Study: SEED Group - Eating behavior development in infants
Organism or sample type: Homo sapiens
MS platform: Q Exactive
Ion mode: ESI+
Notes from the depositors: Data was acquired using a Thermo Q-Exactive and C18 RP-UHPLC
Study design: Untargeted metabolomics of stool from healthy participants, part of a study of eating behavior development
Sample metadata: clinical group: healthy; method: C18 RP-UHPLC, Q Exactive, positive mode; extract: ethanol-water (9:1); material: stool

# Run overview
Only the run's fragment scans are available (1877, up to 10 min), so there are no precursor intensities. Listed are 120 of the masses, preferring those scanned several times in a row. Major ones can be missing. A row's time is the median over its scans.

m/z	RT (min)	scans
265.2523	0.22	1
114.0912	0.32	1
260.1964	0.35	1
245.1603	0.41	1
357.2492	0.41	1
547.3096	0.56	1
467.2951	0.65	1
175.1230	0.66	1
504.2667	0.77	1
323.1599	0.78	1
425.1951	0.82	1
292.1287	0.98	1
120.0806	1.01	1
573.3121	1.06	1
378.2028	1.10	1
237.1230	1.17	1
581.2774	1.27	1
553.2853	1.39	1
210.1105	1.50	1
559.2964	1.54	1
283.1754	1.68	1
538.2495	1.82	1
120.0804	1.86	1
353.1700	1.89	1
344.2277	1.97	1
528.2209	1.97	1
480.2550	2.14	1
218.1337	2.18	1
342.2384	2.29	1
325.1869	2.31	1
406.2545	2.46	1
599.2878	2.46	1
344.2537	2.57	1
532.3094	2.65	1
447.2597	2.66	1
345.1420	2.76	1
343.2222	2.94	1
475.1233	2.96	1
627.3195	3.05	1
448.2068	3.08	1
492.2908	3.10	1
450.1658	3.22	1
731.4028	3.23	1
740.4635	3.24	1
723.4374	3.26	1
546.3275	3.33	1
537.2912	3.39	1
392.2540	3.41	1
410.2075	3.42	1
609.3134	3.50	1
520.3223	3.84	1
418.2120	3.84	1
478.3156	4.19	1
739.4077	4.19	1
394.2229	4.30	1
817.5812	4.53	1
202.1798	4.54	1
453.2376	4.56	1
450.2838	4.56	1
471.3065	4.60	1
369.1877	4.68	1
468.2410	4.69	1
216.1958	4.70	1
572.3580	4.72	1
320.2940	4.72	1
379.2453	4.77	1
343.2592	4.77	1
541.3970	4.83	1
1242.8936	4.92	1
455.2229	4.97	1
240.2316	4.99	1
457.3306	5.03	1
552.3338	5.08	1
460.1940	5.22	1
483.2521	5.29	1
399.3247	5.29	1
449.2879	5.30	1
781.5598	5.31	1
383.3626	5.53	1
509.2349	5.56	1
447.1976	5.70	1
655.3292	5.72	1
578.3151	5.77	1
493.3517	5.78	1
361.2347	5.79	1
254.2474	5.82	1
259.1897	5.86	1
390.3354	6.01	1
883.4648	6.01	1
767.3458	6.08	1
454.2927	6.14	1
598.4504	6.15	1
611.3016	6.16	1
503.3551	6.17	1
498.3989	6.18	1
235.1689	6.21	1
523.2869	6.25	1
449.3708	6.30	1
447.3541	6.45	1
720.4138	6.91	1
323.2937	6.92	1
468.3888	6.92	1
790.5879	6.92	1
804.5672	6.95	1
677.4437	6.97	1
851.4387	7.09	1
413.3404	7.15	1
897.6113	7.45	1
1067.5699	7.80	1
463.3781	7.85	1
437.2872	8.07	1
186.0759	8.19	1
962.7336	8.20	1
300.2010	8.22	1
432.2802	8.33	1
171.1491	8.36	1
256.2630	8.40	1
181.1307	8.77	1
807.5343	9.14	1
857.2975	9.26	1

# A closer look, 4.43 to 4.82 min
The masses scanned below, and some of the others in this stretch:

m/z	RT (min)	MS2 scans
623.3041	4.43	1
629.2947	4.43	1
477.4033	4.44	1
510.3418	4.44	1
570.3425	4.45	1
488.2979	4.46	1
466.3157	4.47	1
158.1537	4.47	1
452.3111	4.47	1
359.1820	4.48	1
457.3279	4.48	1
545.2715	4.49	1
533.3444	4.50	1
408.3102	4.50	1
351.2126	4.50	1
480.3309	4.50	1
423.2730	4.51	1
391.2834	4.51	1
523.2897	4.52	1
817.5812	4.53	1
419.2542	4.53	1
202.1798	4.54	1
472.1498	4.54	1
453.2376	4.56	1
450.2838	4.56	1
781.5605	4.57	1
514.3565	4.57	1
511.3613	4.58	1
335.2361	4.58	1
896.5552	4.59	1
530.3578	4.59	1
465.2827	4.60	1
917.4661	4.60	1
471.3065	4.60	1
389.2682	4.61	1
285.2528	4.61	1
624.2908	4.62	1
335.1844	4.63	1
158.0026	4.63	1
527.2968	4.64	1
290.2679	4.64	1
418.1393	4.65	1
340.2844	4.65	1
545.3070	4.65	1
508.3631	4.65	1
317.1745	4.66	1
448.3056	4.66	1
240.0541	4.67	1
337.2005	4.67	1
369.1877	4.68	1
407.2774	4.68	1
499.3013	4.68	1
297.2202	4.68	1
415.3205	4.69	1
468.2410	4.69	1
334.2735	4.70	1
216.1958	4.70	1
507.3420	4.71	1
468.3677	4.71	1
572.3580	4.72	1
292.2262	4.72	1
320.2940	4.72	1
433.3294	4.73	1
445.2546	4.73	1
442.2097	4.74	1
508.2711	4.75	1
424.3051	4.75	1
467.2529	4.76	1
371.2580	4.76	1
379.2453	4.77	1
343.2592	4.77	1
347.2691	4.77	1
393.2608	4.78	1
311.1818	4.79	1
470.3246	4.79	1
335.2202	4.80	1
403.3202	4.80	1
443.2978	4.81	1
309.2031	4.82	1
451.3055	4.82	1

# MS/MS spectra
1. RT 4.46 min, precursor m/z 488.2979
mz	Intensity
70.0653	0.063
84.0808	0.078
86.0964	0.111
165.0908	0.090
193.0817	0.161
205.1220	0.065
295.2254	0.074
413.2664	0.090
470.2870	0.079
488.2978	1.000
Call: C26H43NNaO6+; most likely C26H43NO6 as [M+Na]+. No structure assigned. A better scan would help confirm this.
Peaks:
70.0653: C4H8N+
84.0808: C5H10N+
86.0964: C5H12N+
165.0908: C10H13O2+
205.1220: C13H17O2+
413.2664: C24H38NaO4+ (C2H5NO2 lost)
470.2870: C26H41NNaO5+ (H2O lost)
488.2978: precursor

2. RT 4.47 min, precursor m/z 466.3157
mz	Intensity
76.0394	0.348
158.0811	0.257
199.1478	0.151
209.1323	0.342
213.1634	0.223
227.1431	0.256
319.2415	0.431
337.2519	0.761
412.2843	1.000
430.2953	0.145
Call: Elutes with scan 1, and together they fit one molecule, C26H43NO6, as [M+Na]+ there and [M+H]+ here. Neutral formula C26H43NO6 ([M+H]+); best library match glycocholic acid, SMILES CC(CCC(=O)NCC(=O)O)C1CCC2C3C(O)CC4CC(O)CCC4(C)C3CC(O)C12C.
Peaks:
76.0394: C2H6NO2+
158.0811: C7H12NO3+ (piece *C(C)CCC(=O)NCC(=O)O)
199.1478: C15H19+
209.1323: C16H17+
213.1634: C16H21+
227.1431: C16H19O+
319.2415: C24H31+
337.2519: C24H33O+
412.2843: C26H38NO3+ (3 H2O lost)
430.2953: C26H40NO4+ (2 H2O lost)

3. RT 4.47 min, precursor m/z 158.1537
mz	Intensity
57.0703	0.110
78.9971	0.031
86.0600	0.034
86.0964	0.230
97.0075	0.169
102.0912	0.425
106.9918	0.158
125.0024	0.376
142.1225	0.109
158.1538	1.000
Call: C9H20NO+; most likely C9H19NO as [M+H]+. No structure assigned.
Peaks:
57.0703: C4H9+
86.0600: C4H8NO+ (C5H12 lost)
86.0964: C5H12N+ (C4H8O lost)
102.0912: C5H12NO+ (C4H8 lost)
142.1225: C8H16NO+ (CH4 lost)
158.1538: precursor

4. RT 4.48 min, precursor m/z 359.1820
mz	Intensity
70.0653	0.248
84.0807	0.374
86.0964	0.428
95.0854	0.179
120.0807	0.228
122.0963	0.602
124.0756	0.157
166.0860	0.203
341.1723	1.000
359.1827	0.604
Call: Losses from the precursor: H2O to 341.1723. Low-mass fragments fit 124.0756 C7H10NO+, 122.0963 C8H12N+, 120.0807 C8H10N+, 95.0854 C7H11+, 86.0964 C5H12N+, 84.0807 C5H10N+, 70.0653 C4H8N+. Possible markers: 120.0807 (phenylalanine immonium), 86.0964 (leucine or isoleucine immonium), 84.0807 (lysine or pipecolate immonium). No formula scored well. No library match.

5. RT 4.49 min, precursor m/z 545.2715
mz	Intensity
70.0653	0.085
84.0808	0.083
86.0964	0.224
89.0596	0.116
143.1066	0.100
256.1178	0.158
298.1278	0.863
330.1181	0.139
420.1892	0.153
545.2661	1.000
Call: Low-mass fragments fit 143.1066 C8H15O2+, 89.0596 C4H9O2+, 86.0964 C5H12N+, 84.0808 C5H10N+, 70.0653 C4H8N+. Possible markers: 86.0964 (leucine or isoleucine immonium). No formula scored well. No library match.

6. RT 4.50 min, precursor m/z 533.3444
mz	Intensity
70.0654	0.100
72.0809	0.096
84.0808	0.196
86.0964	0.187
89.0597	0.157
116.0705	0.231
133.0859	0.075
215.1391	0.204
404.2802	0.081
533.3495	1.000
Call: Low-mass fragments fit 133.0859 C6H13O3+, 116.0705 C5H10NO2+, 89.0597 C4H9O2+, 86.0964 C5H12N+, 84.0808 C5H10N+, 72.0809 C4H10N+, 70.0654 C4H8N+. Possible markers: 133.0859 (polyethylene glycol unit), 89.0597 (polyethylene glycol unit), 86.0964 (leucine or isoleucine immonium). No formula scored well. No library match.

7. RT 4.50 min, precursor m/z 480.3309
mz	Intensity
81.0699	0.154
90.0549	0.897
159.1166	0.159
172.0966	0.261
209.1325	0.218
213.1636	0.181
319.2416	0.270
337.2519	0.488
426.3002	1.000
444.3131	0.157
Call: [M+H]+ of C27H45NO6: Ala-CA, CC(NC(=O)CCC(C)C1CCC2C3C(O)CC4CC(O)CCC4(C)C3CC(O)C12C)C(=O)O, or an isomer much like it.
Peaks:
81.0699: C6H9+
90.0549: C3H8NO2+
159.1166: C12H15+
172.0966: C8H14NO3+
209.1325: C16H17+
213.1636: C16H21+
319.2416: C24H31+
337.2519: C24H33O+
426.3002: C27H40NO3+ (3 H2O lost)
Possible structures for C27H45NO6 [M+H]+ (probability):
Ala-CA, CC(NC(=O)CCC(C)C1CCC2C3C(O)CC4CC(O)CCC4(C)C3CC(O)C12C)C(=O)O 18%
CC(CCC(=O)NCCC(=O)O)C1CCC2C3C(O)CC4CC(O)CCC4(C)C3CC(O)C12C 3%
none of these 79%

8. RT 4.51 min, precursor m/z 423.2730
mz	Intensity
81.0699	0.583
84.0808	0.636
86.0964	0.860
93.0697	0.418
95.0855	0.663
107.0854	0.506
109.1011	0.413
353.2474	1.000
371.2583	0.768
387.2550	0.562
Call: Low-mass fragments fit 109.1011 C8H13+, 107.0854 C8H11+, 95.0855 C7H11+, 93.0697 C7H9+, 86.0964 C5H12N+, 84.0808 C5H10N+, 81.0699 C6H9+. Possible markers: 86.0964 (leucine or isoleucine immonium), 84.0808 (lysine or pipecolate immonium). No formula scored well. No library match.

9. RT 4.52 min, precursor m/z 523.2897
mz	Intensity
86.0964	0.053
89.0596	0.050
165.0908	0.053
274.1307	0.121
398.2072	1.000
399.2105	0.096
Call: Low-mass fragments fit 89.0596 C4H9O2+, 86.0964 C5H12N+. No formula scored well. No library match.

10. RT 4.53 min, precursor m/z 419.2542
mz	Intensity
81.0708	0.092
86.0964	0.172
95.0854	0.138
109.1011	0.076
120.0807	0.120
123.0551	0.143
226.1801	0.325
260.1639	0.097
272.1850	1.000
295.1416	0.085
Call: Low-mass fragments fit 123.0551 C6H7N2O+, 120.0807 C8H10N+, 109.1011 C8H13+, 95.0854 C7H11+, 86.0964 C5H12N+. Possible markers: 86.0964 (leucine or isoleucine immonium). Tentative formulas, best first: C23H35N2O5+, score 0.18. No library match.

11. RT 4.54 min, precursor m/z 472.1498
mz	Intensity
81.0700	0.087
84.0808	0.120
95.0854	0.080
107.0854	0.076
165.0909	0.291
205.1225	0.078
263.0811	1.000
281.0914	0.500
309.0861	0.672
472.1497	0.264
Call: C26H22N3O6+; most likely C26H21N3O6 as [M+H]+. No structure assigned.
Peaks:
81.0700: C6H9+
84.0808: C5H10N+
95.0854: C7H11+
107.0854: C8H11+
165.0909: C10H13O2+
263.0811: C16H11N2O2+
281.0914: C16H13N2O3+
309.0861: C17H13N2O4+
472.1497: precursor
Possible structures for C26H21N3O6 [M+H]+ (probability):
O=C(NC(Cc1ccc(O)cc1)C(=O)O)c1cc2c([nH]c3ccccc32)c(-c2ccc(CO)o2)n1 (in silico) 20%
none of these 80%

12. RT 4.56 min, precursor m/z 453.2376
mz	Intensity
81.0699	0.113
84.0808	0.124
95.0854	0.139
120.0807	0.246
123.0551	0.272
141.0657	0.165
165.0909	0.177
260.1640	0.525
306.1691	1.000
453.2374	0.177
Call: Tentative formulas, best first: C26H33N2O5+, score 0.60. If right, neutral C26H32N2O5, [M+H]+. Under C26H33N2O5+: assigned ions: 306.1691 C17H24NO4+, 260.1640 C16H22NO2+, 165.0909 C10H13O2+, 141.0657 C6H9N2O2+, 123.0551 C6H7N2O+, 120.0807 C8H10N+, 95.0854 C7H11+, 84.0808 C5H10N+, 81.0699 C6H9+. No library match.

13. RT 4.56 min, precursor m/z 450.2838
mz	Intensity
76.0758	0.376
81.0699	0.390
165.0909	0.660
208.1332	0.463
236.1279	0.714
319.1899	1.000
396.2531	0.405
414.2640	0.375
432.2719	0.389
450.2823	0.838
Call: The ion is C25H40NO6+.
Peaks:
76.0758: C3H10NO+
81.0699: C6H9+
165.0909: C10H13O2+
208.1332: C12H18NO2+
236.1279: C13H18NO3+
319.1899: C19H27O4+
396.2531: C25H34NO3+ (3 H2O lost)
414.2640: C25H36NO4+ (2 H2O lost)
432.2719: C25H38NO5+ (H2O lost)
450.2823: precursor

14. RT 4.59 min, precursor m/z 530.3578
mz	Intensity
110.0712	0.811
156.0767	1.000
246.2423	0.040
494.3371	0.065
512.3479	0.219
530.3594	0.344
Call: Level 2: His-CDCA | C30H47N3O5 | [M+H]+ | CC(CCC(=O)NC(Cc1c[nH]cn1)C(=O)O)C1CCC2C3C(O)CC4CC(O)CCC4(C)C3CCC12C The isomer His-HDCA (CC(CCC(=O)NC(Cc1c[nH]cn1)C(=O)O)C1CCC2C3CC(O)C4CC(O)CCC4(C)C3CCC12C) fits about as well.
Peaks:
110.0712: C5H8N3+
156.0767: C6H10N3O2+
494.3371: C30H44N3O3+ (2 H2O lost)
512.3479: C30H46N3O4+ (H2O lost)
530.3594: precursor

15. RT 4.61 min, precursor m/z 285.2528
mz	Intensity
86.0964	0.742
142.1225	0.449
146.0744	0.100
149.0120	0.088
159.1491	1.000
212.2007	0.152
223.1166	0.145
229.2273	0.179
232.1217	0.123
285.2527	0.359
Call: C16H33N2O2+; most likely C16H32N2O2 as [M+H]+. No structure assigned.
Peaks:
86.0964: C5H12N+
142.1225: C8H16NO+
159.1491: C8H19N2O+
212.2007: C13H26NO+ (C3H7NO lost)
229.2273: C13H29N2O+ (C3H4O lost)
285.2527: precursor
Possible structures for C16H32N2O2 [M+H]+ (probability):
CCCCCCCC(=O)NCCCCCNC(=O)CC (in silico) 12%
none of these 88%

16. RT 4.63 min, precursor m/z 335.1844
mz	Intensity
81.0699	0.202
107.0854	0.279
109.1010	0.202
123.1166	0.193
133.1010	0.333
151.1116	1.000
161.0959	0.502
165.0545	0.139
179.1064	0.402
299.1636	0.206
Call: The ion is C19H27O5+.
Peaks:
81.0699: C6H9+
107.0854: C8H11+
109.1010: C8H13+
123.1166: C9H15+
133.1010: C10H13+
151.1116: C10H15O+
161.0959: C11H13O+
165.0545: C9H9O3+
179.1064: C11H15O2+
299.1636: C19H23O3+ (2 H2O lost)

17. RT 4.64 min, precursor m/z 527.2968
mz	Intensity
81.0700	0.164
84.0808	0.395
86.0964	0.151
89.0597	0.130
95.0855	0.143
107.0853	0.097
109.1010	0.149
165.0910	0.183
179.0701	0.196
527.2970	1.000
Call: Low-mass fragments fit 109.1010 C8H13+, 107.0853 C8H11+, 95.0855 C7H11+, 89.0597 C4H9O2+, 86.0964 C5H12N+, 84.0808 C5H10N+, 81.0700 C6H9+. Possible markers: 89.0597 (polyethylene glycol unit), 86.0964 (leucine or isoleucine immonium), 84.0808 (lysine or pipecolate immonium). Tentative formulas, best first: C26H43N2O9+, score 0.14. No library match.

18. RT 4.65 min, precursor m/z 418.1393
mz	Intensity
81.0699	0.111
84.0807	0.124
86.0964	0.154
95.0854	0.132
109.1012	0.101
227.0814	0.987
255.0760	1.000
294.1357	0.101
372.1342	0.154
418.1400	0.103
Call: C23H20N3O5+; most likely C23H19N3O5 as [M+H]+. No structure assigned.
Peaks:
81.0699: C6H9+
84.0807: C5H10N+
95.0854: C7H11+
227.0814: C13H11N2O2+
255.0760: C14H11N2O3+
372.1342: C22H18N3O3+ (CH2O2 lost)
418.1400: precursor
Possible structures for C23H19N3O5 [M+H]+ (probability):
CC(=O)c1nc(C(=O)NC(Cc2ccc(O)cc2)C(=O)O)cc2c1[nH]c1ccccc12 (in silico) 20%
none of these 80%

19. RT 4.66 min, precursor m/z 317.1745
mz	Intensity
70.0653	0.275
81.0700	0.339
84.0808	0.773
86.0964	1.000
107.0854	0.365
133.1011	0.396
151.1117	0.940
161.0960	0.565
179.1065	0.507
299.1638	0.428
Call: Losses from the precursor: H2O to 299.1638. Low-mass fragments fit 151.1117 C10H15O+, 133.1011 C10H13+, 107.0854 C8H11+, 86.0964 C5H12N+, 84.0808 C5H10N+, 81.0700 C6H9+, 70.0653 C4H8N+. Possible markers: 86.0964 (leucine or isoleucine immonium), 84.0808 (lysine or pipecolate immonium), 70.0653 (proline immonium). No formula scored well. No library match.

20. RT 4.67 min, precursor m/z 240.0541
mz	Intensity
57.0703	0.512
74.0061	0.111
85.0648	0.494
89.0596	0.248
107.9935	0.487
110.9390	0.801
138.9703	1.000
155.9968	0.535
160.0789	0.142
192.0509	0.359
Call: Losses from the precursor: CH4S to 192.0509. Low-mass fragments fit 89.0596 C4H9O2+, 85.0648 C5H9O+, 57.0703 C4H9+. Possible markers: 89.0596 (polyethylene glycol unit). No formula scored well. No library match.

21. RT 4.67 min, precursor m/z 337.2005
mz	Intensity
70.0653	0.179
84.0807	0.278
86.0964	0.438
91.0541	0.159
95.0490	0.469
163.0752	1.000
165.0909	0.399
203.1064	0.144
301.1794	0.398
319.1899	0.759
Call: Losses from the precursor: H2O to 319.1899, 2 H2O to 301.1794. Low-mass fragments fit 95.0490 C6H7O+, 91.0541 C7H7+, 86.0964 C5H12N+, 84.0807 C5H10N+, 70.0653 C4H8N+. Possible markers: 91.0541 (benzyl or tropylium), 86.0964 (leucine or isoleucine immonium), 84.0807 (lysine or pipecolate immonium). No formula scored well. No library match.

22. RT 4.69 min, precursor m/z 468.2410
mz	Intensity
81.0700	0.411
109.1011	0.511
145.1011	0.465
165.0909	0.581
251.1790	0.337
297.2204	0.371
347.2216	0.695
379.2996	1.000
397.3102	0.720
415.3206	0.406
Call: Low-mass fragments fit 145.1011 C11H13+, 109.1011 C8H13+, 81.0700 C6H9+. No formula scored well. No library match.

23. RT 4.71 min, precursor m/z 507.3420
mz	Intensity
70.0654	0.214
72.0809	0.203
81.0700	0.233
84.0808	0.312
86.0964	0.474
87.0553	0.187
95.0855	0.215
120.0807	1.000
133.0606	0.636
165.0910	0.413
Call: [M+H]+ of C28H46N2O6; a weak lead is Asn-UDCA, CC(CCC(=O)NC(CC(N)=O)C(=O)O)C1CCC2C3C(O)CC4CC(O)CCC4(C)C3CCC12C or something close to it.
Peaks:
70.0654: C4H8N+
72.0809: C4H10N+
81.0700: C6H9+
84.0808: C5H10N+
86.0964: C5H12N+
87.0553: C3H7N2O+
95.0855: C7H11+
120.0807: C8H10N+
133.0606: C4H9N2O3+
165.0910: C10H13O2+
Possible structures for C28H46N2O6 [M+H]+ (probability):
Asn-UDCA, CC(CCC(=O)NC(CC(N)=O)C(=O)O)C1CCC2C3C(O)CC4CC(O)CCC4(C)C3CCC12C 9%
Asn-DCA, CC(CCC(=O)NC(CC(N)=O)C(=O)O)C1CCC2C3CCC4CC(O)CCC4(C)C3CC(O)C12C 3%
none of these 88%

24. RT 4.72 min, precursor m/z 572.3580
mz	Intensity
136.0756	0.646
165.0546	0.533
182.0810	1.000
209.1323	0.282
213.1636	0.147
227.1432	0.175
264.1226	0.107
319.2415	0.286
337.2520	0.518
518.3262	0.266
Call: C33H50NO7+; most likely C33H49NO7 as [M+H]+. No structure assigned.
Peaks:
136.0756: C8H10NO+
165.0546: C9H9O3+
182.0810: C9H12NO3+
209.1323: C16H17+
213.1636: C16H21+
227.1432: C16H19O+
264.1226: C14H18NO4+
319.2415: C24H31+
337.2520: C24H33O+
518.3262: C33H44NO4+ (3 H2O lost)

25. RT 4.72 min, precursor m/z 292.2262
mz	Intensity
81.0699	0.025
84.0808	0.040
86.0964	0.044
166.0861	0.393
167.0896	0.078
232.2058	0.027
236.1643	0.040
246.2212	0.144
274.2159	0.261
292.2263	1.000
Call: C18H30NO2+; most likely C18H29NO2 as [M+H]+. No structure assigned.
Peaks:
81.0699: C6H9+
84.0808: C5H10N+
86.0964: C5H12N+
166.0861: C9H12NO2+
232.2058: C16H26N+ (C2H4O2 lost)
236.1643: C14H22NO2+ (C4H8 lost)
246.2212: C17H28N+ (CH2O2 lost)
274.2159: C18H28NO+ (H2O lost)
292.2263: precursor

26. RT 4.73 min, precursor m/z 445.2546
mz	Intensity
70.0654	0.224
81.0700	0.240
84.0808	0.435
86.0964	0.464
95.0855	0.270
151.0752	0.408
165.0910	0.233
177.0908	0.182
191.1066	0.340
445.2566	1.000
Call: Tentative formulas, best first: C21H37N2O8+, score 0.51. If right, neutral C21H36N2O8, [M+H]+. Under C21H37N2O8+: peaks explained: 191.1066 C12H15O2+, 177.0908 C11H13O2+, 165.0910 C10H13O2+, 151.0752 C9H11O2+, 95.0855 C7H11+, 86.0964 C5H12N+, 84.0808 C5H10N+, 81.0700 C6H9+, 70.0654 C4H8N+. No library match.

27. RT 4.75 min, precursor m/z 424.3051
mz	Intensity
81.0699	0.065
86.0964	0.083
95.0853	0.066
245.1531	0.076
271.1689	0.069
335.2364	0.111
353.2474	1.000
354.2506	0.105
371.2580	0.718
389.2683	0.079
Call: The ion is C24H42NO5+. Class: Steroids and steroid derivatives.
Peaks:
81.0699: C6H9+
95.0853: C7H11+
335.2364: C24H31O+
353.2474: C24H33O2+
371.2580: C24H35O3+ (2 H2O + NH3 lost)
389.2683: C24H37O4+ (H2O + NH3 lost)

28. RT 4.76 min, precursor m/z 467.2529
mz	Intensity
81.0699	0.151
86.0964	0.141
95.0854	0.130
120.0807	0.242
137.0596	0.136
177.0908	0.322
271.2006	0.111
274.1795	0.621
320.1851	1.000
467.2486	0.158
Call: The ion is C27H35N2O5+.
Peaks:
81.0699: C6H9+
86.0964: C5H12N+
95.0854: C7H11+
120.0807: C8H10N+
137.0596: C8H9O2+
177.0908: C11H13O2+
271.2006: C14H27N2O3+
274.1795: C17H24NO2+
320.1851: C18H26NO4+
467.2486: precursor

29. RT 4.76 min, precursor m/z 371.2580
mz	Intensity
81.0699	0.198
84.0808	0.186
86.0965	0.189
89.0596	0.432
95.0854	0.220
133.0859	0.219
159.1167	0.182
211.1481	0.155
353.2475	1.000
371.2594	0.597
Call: Losses from the precursor: H2O to 353.2475. Low-mass fragments fit 159.1167 C12H15+, 133.0859 C6H13O3+, 95.0854 C7H11+, 89.0596 C4H9O2+, 86.0965 C5H12N+, 84.0808 C5H10N+, 81.0699 C6H9+. Possible markers: 133.0859 (polyethylene glycol unit), 89.0596 (polyethylene glycol unit), 86.0965 (leucine or isoleucine immonium). No formula scored well. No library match.

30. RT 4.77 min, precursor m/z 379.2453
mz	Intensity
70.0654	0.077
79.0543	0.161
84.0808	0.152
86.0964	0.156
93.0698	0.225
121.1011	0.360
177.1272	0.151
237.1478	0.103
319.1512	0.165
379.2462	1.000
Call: Low-mass fragments fit 121.1011 C9H13+, 93.0698 C7H9+, 86.0964 C5H12N+, 84.0808 C5H10N+, 79.0543 C6H7+, 70.0654 C4H8N+. Possible markers: 86.0964 (leucine or isoleucine immonium), 84.0808 (lysine or pipecolate immonium), 70.0654 (proline immonium). No formula scored well. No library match.

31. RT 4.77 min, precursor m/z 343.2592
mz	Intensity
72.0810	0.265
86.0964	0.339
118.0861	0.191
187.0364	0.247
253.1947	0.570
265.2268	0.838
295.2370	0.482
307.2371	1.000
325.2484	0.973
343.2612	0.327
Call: Tentative composition C18H35N2O4+.
Peaks:
72.0810: C4H10N+
86.0964: C5H12N+
118.0861: C5H12NO2+
265.2268: C16H29N2O+ (C2H6O3 lost)
295.2370: C17H31N2O2+ (CH4O2 lost)
307.2371: C18H31N2O2+ (2 H2O lost)
325.2484: C18H33N2O3+ (H2O lost)
343.2612: precursor

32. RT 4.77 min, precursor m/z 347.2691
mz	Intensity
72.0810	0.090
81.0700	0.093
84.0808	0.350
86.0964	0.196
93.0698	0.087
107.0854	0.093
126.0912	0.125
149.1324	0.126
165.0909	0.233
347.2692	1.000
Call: Tentative formulas, best first: C21H35N2O2+, score 0.62. If right, neutral C21H34N2O2, [M+H]+. Under C21H35N2O2+: fragments: 165.0909 C10H13O2+, 149.1324 C11H17+, 126.0912 C7H12NO+, 107.0854 C8H11+, 93.0698 C7H9+, 86.0964 C5H12N+, 84.0808 C5H10N+, 81.0700 C6H9+, 72.0810 C4H10N+. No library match.

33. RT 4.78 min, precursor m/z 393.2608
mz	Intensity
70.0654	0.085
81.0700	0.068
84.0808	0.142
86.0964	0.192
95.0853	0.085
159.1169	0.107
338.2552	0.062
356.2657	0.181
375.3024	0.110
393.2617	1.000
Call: Low-mass fragments fit 159.1169 C12H15+, 95.0853 C7H11+, 86.0964 C5H12N+, 84.0808 C5H10N+, 81.0700 C6H9+, 70.0654 C4H8N+. Possible markers: 86.0964 (leucine or isoleucine immonium), 84.0808 (lysine or pipecolate immonium), 70.0654 (proline immonium). No formula scored well. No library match.

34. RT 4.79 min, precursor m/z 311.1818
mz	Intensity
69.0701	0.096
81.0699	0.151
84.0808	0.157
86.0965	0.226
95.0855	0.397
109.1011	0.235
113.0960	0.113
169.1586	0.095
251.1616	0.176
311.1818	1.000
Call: Losses from the precursor: C2H4O2 to 251.1616. Low-mass fragments fit 169.1586 C11H21O+, 113.0960 C7H13O+, 109.1011 C8H13+, 95.0855 C7H11+, 86.0965 C5H12N+, 84.0808 C5H10N+, 81.0699 C6H9+, 69.0701 C5H9+. Possible markers: 86.0965 (leucine or isoleucine immonium), 84.0808 (lysine or pipecolate immonium). No formula scored well. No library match.

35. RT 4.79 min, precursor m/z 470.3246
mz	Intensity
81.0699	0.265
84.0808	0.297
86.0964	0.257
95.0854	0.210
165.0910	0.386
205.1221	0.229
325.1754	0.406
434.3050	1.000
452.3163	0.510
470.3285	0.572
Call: Tentative composition C29H44NO4+.
Peaks:
81.0699: C6H9+
84.0808: C5H10N+
86.0964: C5H12N+
95.0854: C7H11+
165.0910: C10H13O2+
205.1221: C13H17O2+
434.3050: C29H40NO2+ (2 H2O lost)
452.3163: C29H42NO3+ (H2O lost)
470.3285: precursor

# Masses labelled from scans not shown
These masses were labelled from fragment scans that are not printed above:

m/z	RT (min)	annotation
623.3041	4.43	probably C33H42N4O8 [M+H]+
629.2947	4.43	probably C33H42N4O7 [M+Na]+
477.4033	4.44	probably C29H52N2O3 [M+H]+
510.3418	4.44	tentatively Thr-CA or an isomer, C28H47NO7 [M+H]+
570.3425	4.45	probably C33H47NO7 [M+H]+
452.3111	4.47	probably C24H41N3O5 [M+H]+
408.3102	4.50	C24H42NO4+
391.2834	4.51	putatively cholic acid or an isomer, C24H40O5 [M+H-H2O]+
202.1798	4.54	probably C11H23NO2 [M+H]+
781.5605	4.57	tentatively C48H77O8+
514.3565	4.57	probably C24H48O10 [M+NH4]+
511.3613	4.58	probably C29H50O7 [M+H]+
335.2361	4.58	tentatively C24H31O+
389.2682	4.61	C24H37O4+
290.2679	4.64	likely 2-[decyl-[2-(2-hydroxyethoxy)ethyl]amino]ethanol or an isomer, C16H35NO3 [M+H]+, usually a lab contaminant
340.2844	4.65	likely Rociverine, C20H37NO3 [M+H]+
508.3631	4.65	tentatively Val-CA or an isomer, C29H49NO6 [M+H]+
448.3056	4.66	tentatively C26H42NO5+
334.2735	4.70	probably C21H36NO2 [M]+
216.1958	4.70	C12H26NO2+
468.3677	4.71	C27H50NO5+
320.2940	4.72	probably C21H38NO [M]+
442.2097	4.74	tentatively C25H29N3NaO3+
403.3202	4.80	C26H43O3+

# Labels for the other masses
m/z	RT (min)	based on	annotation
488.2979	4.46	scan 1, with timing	probably [M+Na]+ of the molecule that gives 466.3157 (putatively glycocholic acid)
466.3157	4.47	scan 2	putatively glycocholic acid, C26H43NO6 [M+H]+
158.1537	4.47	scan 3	probably C9H19NO [M+H]+
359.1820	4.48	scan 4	unknown
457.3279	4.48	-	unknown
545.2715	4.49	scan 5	unknown
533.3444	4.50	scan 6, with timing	probably [M+Na]+ of the molecule that gives 511.3613 (C29H50O7)
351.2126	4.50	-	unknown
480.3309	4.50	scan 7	Ala-CA or an isomer, C27H45NO6 [M+H]+
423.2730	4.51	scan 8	unknown
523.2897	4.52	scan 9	unknown
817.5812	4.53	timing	probably [2M+H]+ of the molecule that gives 391.2834 (putatively cholic acid or an isomer)
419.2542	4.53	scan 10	unknown
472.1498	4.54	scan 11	probably C26H21N3O6 [M+H]+
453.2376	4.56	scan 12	unknown
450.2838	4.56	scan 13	C25H40NO6+
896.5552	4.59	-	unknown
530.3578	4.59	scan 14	putatively His-CDCA or an isomer, C30H47N3O5 [M+H]+
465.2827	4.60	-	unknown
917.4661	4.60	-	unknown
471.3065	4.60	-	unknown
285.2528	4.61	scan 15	probably C16H32N2O2 [M+H]+
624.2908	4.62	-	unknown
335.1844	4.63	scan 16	C19H27O5+
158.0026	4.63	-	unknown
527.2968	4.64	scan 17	unknown
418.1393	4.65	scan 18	probably C23H19N3O5 [M+H]+
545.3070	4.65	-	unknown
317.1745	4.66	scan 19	unknown
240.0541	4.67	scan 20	unknown
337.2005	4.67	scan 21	unknown
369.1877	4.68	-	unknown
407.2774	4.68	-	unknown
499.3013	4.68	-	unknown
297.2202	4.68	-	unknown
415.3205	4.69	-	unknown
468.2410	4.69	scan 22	unknown
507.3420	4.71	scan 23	tentatively Asn-UDCA or an isomer, C28H46N2O6 [M+H]+
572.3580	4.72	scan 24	probably C33H49NO7 [M+H]+
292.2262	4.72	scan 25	probably C18H29NO2 [M+H]+
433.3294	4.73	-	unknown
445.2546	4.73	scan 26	unknown
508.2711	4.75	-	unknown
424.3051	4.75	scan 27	C24H42NO5+
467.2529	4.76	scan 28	C27H35N2O5+
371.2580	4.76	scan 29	unknown
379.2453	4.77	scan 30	unknown
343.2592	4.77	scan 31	tentatively C18H35N2O4+
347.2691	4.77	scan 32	unknown
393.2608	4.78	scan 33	unknown
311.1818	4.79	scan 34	unknown
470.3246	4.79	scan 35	tentatively C29H44NO4+
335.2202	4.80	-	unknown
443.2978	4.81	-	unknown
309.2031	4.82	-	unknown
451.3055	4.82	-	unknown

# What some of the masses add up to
- At 4.47 min, 2 masses probably come from one molecule, putatively glycocholic acid (C26H43NO6): 466.3157 [M+H]+ and 488.2979 [M+Na]+.
- At 4.51 min, 2 masses probably come from one molecule, putatively cholic acid or an isomer (C24H40O5): 391.2834 [M+H-H2O]+ and 817.5812 [2M+H]+.
- At 4.58 min, 2 masses probably come from one molecule, C29H50O7: 511.3613 [M+H]+ and 533.3444 [M+Na]+.